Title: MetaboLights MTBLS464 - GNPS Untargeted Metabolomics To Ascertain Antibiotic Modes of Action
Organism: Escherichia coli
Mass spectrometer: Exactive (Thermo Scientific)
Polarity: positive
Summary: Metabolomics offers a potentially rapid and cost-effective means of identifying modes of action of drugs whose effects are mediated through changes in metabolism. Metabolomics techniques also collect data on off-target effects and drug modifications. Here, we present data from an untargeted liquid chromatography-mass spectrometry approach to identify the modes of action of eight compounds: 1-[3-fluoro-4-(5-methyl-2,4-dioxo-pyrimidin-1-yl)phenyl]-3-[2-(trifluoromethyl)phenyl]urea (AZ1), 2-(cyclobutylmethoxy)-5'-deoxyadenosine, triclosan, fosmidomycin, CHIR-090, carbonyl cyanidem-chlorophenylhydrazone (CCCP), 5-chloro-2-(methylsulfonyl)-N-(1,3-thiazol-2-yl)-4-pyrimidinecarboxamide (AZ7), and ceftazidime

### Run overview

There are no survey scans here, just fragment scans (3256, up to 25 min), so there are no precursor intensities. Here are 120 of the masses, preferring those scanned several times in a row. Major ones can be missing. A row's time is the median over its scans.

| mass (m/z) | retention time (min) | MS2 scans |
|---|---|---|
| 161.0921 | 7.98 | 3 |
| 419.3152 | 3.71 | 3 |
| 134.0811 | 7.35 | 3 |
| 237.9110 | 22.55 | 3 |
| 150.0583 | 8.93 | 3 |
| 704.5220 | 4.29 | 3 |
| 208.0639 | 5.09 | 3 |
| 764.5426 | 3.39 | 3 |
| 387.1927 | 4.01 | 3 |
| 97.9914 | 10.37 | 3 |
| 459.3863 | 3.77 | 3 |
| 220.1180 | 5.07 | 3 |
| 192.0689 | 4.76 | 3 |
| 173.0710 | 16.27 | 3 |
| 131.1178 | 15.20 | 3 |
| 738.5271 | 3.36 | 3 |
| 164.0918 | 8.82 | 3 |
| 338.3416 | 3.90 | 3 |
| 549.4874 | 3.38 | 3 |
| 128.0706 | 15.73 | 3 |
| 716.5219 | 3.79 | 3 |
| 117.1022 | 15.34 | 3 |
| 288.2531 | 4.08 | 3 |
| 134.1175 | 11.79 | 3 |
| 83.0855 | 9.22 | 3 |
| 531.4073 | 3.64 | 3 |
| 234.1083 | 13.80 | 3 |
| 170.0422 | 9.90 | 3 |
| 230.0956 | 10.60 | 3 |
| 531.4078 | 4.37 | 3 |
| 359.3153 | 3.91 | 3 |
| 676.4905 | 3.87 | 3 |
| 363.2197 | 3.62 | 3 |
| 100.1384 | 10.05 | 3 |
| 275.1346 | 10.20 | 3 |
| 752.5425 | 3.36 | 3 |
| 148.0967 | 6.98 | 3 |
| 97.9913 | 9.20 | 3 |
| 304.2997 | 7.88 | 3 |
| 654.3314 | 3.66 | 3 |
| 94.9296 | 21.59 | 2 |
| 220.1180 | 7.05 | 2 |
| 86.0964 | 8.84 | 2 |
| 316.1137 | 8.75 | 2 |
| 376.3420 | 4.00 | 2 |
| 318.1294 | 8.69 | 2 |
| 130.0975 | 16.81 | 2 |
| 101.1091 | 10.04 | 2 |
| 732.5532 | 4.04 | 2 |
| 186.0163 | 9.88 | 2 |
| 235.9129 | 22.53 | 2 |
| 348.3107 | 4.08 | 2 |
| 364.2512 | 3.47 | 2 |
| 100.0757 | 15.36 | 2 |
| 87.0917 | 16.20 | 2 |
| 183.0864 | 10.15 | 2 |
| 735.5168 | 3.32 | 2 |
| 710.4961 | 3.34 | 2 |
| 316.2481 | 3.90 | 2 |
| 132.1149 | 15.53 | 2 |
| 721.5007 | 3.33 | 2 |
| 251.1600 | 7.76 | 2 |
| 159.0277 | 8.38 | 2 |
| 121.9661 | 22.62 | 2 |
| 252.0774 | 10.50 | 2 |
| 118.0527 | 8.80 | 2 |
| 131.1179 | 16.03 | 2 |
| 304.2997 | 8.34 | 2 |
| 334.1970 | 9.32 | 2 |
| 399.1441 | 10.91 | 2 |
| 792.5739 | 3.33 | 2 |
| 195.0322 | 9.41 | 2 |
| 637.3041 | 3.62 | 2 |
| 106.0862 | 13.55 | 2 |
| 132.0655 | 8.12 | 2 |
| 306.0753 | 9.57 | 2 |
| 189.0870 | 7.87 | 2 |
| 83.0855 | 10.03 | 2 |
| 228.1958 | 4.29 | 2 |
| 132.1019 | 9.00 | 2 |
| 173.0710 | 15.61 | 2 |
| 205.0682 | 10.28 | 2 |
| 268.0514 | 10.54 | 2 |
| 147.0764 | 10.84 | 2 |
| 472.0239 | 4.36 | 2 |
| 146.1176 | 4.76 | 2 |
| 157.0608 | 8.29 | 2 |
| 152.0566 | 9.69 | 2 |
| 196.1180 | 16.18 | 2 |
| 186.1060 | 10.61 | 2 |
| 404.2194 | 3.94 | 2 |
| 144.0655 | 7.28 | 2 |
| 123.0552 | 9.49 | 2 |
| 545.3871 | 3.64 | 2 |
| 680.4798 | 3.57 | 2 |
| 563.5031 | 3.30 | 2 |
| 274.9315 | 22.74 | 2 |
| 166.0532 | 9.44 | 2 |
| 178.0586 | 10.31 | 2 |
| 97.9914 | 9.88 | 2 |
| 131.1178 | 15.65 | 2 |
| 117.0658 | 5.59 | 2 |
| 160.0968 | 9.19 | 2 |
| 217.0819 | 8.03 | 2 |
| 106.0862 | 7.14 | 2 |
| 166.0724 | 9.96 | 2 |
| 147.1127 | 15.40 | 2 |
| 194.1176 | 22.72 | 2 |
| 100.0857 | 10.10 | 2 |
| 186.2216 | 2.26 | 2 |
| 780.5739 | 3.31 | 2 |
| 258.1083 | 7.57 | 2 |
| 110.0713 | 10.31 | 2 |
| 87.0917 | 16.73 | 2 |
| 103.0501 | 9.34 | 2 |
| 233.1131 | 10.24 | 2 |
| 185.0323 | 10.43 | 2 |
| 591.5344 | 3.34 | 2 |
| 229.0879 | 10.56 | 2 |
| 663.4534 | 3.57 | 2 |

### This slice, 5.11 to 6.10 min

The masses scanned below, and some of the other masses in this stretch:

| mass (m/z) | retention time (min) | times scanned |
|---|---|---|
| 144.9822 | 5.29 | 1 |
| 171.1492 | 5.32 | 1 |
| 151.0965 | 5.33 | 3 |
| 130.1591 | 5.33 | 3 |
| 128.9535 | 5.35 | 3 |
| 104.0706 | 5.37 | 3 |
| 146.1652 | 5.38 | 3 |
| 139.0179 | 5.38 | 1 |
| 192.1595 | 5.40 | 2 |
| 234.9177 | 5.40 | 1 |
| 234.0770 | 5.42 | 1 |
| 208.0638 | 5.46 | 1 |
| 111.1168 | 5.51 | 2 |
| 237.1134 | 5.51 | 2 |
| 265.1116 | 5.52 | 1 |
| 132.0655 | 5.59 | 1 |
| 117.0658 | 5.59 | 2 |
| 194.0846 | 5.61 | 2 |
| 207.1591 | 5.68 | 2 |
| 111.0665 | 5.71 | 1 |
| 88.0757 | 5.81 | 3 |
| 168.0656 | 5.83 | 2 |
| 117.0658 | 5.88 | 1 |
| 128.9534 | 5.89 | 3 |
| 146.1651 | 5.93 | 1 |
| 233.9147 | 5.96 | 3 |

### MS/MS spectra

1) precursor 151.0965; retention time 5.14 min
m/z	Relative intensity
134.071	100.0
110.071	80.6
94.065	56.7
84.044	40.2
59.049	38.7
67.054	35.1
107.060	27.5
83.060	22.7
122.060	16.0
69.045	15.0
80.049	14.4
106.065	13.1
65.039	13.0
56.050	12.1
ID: Best ion formula, uncertain: C6H15O4+. The call may need more than this one scan. Much of the strong signal is not assigned to this ion.

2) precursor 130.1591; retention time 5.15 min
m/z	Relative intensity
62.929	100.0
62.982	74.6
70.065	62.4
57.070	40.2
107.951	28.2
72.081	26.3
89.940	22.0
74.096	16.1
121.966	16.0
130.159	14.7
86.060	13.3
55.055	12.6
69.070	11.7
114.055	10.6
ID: Best ion formula, uncertain: C8H20N+. Much of the strong signal is not assigned to this ion.

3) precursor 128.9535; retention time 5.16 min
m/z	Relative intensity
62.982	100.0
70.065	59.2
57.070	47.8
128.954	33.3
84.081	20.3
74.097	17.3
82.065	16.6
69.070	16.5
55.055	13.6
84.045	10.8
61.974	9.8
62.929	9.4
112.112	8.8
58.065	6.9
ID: Unassigned.

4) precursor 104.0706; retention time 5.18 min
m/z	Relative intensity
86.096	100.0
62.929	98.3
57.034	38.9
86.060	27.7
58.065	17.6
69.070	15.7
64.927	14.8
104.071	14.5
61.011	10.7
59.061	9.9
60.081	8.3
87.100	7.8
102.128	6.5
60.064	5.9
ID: Likely formula C4H9NO2 ([M+H]+, ion C4H10NO2+). Much of the strong signal is not assigned to this ion.

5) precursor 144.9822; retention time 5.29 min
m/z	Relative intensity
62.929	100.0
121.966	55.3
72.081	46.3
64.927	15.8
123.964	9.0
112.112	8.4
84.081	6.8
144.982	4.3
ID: Not annotated.

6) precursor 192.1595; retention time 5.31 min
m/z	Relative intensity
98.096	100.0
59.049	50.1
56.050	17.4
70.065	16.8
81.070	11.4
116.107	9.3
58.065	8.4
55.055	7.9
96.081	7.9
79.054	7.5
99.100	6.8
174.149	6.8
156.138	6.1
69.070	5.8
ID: [M+H]+, C9H21NO3, C(C(C)O)N(CC(C)O)CC(C)O, Triisopropanolamine [level 2].
Peaks: 55.055 C4H7+ | 56.050 C3H6N+ | 58.065 C3H8N+ | 59.049 C3H7O+ | 69.070 C5H9+ | 70.065 C4H8N+ | 79.054 C6H7+ | 81.070 C6H9+ | 96.081 C6H10N+ | 98.096 C6H12N+ | 116.107 C6H14NO+ (C3H8O2 lost) | 156.138 C9H18NO+ (2 H2O lost) | 174.149 C9H20NO2+ (H2O lost)

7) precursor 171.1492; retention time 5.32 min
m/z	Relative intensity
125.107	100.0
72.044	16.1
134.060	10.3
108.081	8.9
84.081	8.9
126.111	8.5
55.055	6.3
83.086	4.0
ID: Likely formula C9H18N2O ([M+H]+, ion C9H19N2O+). Estimated probability 0.82.
Peaks: 55.055 C4H7+ | 72.044 C3H6NO+ (C6H13N lost) | 83.086 C6H11+ (C3H8N2O lost) | 84.081 C5H10N+ (C4H9NO lost) | 108.081 C7H10N+ | 125.107 C7H13N2+ (C2H6O lost)

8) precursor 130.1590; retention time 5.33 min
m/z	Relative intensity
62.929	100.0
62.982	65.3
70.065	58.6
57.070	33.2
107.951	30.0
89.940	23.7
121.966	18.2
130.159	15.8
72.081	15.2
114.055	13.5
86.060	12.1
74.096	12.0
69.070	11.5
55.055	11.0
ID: Best ion formula, uncertain: C8H20N+. Much of the strong signal is not assigned to this ion.

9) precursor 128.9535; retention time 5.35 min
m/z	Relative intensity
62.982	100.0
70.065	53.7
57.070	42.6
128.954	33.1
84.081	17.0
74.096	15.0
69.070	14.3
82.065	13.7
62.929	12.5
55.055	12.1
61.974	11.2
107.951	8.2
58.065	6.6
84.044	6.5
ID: Unknown.

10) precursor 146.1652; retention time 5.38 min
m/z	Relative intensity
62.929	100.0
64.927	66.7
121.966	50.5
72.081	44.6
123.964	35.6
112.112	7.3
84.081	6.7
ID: Ion formula C7H20N3+; adduct and structure open. Much of the strong signal is not assigned to this ion.

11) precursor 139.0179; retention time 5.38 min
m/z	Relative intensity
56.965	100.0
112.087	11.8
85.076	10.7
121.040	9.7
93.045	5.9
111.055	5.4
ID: Unassigned.

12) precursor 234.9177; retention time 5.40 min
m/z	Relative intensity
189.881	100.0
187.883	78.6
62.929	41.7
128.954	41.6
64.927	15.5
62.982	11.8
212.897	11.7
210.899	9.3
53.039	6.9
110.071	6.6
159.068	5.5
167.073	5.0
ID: Reads as inorganic or metal-containing ion. Estimated probability 0.80.

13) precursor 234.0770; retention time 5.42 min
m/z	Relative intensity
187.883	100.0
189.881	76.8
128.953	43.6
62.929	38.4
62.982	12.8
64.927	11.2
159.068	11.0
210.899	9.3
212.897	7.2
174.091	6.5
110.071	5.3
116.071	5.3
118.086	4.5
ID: Ion formula C7H17NNaO4S+; adduct and structure open. This ion alone may not settle the call. Much of the strong signal is not assigned to this ion.

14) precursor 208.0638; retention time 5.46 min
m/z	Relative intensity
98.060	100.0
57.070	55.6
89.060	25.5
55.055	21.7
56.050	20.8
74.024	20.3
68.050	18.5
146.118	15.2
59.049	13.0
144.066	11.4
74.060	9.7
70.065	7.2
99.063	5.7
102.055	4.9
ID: Likely formula C7H13NO4S ([M+H]+, ion C7H14NO4S+). Estimated probability 0.96. Class: Carboxylic acids and derivatives.
Peaks: 55.055 C4H7+ | 56.050 C3H6N+ | 57.070 C4H9+ | 59.049 C3H7O+ | 68.050 C4H6N+ | 70.065 C4H8N+ | 74.024 C2H4NO2+ | 74.060 C3H8NO+ | 89.060 C4H9O2+ | 98.060 C5H8NO+ | 102.055 C4H8NO2+ | 144.066 C6H10NO3+ (CH4OS lost)
Ranked candidates for C7H13NO4S [M+H]+: N-Acetylmethionine sulfoxide, CC(=O)NC(CCS(C)=O)C(=O)O (0.12) | not listed (0.88)

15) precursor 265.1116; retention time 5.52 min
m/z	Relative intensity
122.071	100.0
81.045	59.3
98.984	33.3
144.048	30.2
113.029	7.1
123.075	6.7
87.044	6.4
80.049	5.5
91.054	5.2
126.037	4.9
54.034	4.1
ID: Ion formula C12H17N4OS+; adduct and structure open. Estimated probability 0.97. Class: Diazines.
Peaks: 54.034 C3H4N+ | 80.049 C5H6N+ | 81.045 C4H5N2+ | 91.054 C7H7+ | 122.071 C6H8N3+ | 126.037 C6H8NS+ | 144.048 C6H10NOS+

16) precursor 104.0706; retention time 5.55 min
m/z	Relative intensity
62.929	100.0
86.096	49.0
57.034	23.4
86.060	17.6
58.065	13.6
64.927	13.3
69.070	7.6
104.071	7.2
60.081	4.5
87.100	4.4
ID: Likely formula C4H9NO2 ([M+H]+, ion C4H10NO2+). Much of the strong signal is not assigned to this ion.

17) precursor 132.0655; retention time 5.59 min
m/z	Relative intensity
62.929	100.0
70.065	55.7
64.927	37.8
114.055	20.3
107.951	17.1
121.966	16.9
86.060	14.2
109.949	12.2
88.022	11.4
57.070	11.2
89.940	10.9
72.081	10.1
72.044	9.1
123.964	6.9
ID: Likely formula C5H9NO3 ([M+H]+, ion C5H10NO3+). Much of the strong signal is not assigned to this ion.

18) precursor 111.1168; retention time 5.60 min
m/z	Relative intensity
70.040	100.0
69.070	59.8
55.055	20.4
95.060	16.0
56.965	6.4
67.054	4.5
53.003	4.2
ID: Ion formula C8H15+; adduct and structure open. Much of the strong signal is not assigned to this ion.

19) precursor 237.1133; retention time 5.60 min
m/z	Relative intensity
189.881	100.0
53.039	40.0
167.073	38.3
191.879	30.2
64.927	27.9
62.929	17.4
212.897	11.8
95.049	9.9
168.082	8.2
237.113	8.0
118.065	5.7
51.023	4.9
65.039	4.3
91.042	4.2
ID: By mass alone: 95.049 C6H7O+, 53.039 C4H5+.

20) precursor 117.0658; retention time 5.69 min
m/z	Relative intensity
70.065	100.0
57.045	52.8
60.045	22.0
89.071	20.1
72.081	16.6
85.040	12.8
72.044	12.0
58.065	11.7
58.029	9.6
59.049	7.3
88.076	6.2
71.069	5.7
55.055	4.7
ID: Likely formula C4H8N2O2 ([M+H]+, ion C4H9N2O2+). Estimated probability 0.93.
Peaks: 57.045 C2H5N2+ (C2H4O2 lost) | 58.029 C2H4NO+ (C2H5NO lost) | 58.065 C3H8N+ (CHNO2 lost) | 60.045 C2H6NO+ (C2H3NO lost) | 72.044 C3H6NO+ (CH3NO lost) | 85.040 C3H5N2O+ (CH4O lost) | 89.071 C3H9N2O+ (CO lost)
Ranked candidates for C4H8N2O2 [M+H]+: COC1NCC(=O)N1 (in silico) (0.07) | COC1NC(=O)C1N (in silico) (0.05) | not listed (0.88)

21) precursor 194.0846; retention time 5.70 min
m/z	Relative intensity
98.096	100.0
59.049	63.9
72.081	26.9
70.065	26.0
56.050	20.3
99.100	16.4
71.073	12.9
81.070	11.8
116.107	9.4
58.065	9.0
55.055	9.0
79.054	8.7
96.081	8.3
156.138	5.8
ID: Likely formula C7H15NO3S ([M+H]+, ion C7H16NO3S+). Estimated probability 0.78.
Peaks: 55.055 C4H7+ | 56.050 C3H6N+ | 58.065 C3H8N+ | 59.049 C3H7O+ | 70.065 C4H8N+ | 72.081 C4H10N+ | 79.054 C6H7+ | 81.070 C6H9+ | 96.081 C6H10N+ | 98.096 C6H12N+ (CH4O3S lost) | 116.107 C6H14NO+ (CH2O2S lost)

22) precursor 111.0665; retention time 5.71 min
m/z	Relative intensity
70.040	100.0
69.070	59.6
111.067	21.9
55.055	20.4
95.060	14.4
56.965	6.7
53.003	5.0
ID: Ion formula C4H7N4+; adduct and structure open. Estimated probability 1.00.

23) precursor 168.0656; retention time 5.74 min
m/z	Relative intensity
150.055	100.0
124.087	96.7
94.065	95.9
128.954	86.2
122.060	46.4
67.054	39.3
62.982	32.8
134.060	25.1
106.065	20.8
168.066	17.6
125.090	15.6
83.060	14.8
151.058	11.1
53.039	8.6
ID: [M+H]+ of C8H9NO3; a weak lead is Pyridoxal, Cc1ncc(CO)c(C=O)c1O or something close to it. Estimated probability 0.60.
Peaks: 53.039 C4H5+ | 67.054 C5H7+ | 94.065 C6H8N+ (C2H2O3 lost) | 106.065 C7H8N+ (CH2O3 lost) | 122.060 C7H8NO+ (CH2O2 lost) | 150.055 C8H8NO2+ (H2O lost) | 168.066 precursor
Ranked candidates for C8H9NO3 [M+H]+: Pyridoxal, Cc1ncc(CO)c(C=O)c1O (0.26) | not listed (0.74)

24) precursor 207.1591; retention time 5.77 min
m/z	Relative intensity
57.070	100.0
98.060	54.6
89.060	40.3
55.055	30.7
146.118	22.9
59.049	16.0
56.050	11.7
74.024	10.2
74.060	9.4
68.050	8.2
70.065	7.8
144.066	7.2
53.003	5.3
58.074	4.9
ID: Likely formula C10H22O4 ([M+H]+, ion C10H23O4+). Estimated probability 0.99. Class: Organooxygen compounds.
Peaks: 53.003 C3HO+ | 55.055 C4H7+ | 57.070 C4H9+ | 59.049 C3H7O+ | 89.060 C4H9O2+
Ranked candidates for C10H22O4 [M+H]+: Triethylene glycol monobutyl ether, CCCCOCCOCCOCCO (0.24) | not listed (0.76)

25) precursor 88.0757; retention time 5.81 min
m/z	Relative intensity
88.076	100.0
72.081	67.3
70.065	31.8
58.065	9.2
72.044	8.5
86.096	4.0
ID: Ion formula C4H10NO+; adduct and structure open. Possibly formed in the source.

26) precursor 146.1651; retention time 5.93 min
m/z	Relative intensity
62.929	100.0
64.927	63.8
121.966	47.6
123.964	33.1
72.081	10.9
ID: Ion formula C7H20N3+; adduct and structure open. Much of the strong signal is not assigned to this ion.

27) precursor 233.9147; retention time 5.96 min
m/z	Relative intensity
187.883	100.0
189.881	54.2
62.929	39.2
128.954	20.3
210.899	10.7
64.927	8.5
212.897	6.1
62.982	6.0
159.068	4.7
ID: Reads as inorganic or metal-containing ion. Estimated probability 0.80.

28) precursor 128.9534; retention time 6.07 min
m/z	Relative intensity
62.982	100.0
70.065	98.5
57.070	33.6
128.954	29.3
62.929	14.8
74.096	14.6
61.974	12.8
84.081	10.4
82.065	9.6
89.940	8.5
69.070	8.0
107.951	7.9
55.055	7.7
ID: No confident match or formula.

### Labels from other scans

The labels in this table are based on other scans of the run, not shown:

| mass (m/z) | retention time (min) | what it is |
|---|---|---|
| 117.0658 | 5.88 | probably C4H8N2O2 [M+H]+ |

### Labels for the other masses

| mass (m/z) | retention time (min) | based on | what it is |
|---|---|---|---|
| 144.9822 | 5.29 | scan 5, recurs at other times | unlabelled (perhaps background, or a peak's tail) |
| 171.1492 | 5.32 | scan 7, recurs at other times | probably C9H18N2O [M+H]+ (perhaps background, or a peak's tail) |
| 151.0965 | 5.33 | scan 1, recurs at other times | tentatively C6H15O4+ (the spectrum may be mixed) (perhaps background, or a peak's tail) |
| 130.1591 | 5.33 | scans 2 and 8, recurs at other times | tentatively C8H20N+ (the spectrum may be mixed) (perhaps background, or a peak's tail) |
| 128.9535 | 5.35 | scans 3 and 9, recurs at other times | unlabelled (perhaps background, or a peak's tail) |
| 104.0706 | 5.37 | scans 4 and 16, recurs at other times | probably C4H9NO2 [M+H]+ (the spectrum may be mixed) (perhaps background, or a peak's tail) |
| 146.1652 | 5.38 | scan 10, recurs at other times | probably C7H20N3+ (the spectrum may be mixed) (perhaps background, or a peak's tail) |
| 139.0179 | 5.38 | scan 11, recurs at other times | unlabelled (perhaps background, or a peak's tail) |
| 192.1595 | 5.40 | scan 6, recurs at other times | putatively Triisopropanolamine, C9H21NO3 [M+H]+, usually a lab contaminant (perhaps background, or a peak's tail) |
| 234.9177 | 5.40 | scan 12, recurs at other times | probably an inorganic or metal-containing ion (perhaps background, or a peak's tail) |
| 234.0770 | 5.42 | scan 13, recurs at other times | probably C7H17NNaO4S+ (the spectrum may be mixed) (perhaps background, or a peak's tail) |
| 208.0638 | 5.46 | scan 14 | probably C7H13NO4S [M+H]+ |
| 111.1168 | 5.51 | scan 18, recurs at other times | probably C8H15+ (the spectrum may be mixed) (perhaps background, or a peak's tail) |
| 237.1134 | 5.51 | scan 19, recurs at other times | unlabelled (perhaps background, or a peak's tail) |
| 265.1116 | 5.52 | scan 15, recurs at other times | C12H17N4OS+ (perhaps background, or a peak's tail) |
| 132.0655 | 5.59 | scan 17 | probably C5H9NO3 [M+H]+ (the spectrum may be mixed) |
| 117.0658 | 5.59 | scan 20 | probably C4H8N2O2 [M+H]+ |
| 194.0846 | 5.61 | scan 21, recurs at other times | probably C7H15NO3S [M+H]+ (perhaps background, or a peak's tail) |
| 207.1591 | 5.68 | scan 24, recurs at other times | probably C10H22O4 [M+H]+ (perhaps background, or a peak's tail) |
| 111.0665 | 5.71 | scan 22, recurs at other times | C4H7N4+ (perhaps background, or a peak's tail) |
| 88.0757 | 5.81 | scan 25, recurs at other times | probably C4H10NO+ (perhaps background, or a peak's tail) |
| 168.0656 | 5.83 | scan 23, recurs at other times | tentatively Pyridoxal or an isomer, C8H9NO3 [M+H]+ (perhaps background, or a peak's tail) |
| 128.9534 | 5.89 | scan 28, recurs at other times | unlabelled (perhaps background, or a peak's tail) |
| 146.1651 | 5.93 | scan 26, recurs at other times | probably C7H20N3+ (the spectrum may be mixed) (perhaps background, or a peak's tail) |
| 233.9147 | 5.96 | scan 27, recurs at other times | probably an inorganic or metal-containing ion (perhaps background, or a peak's tail) |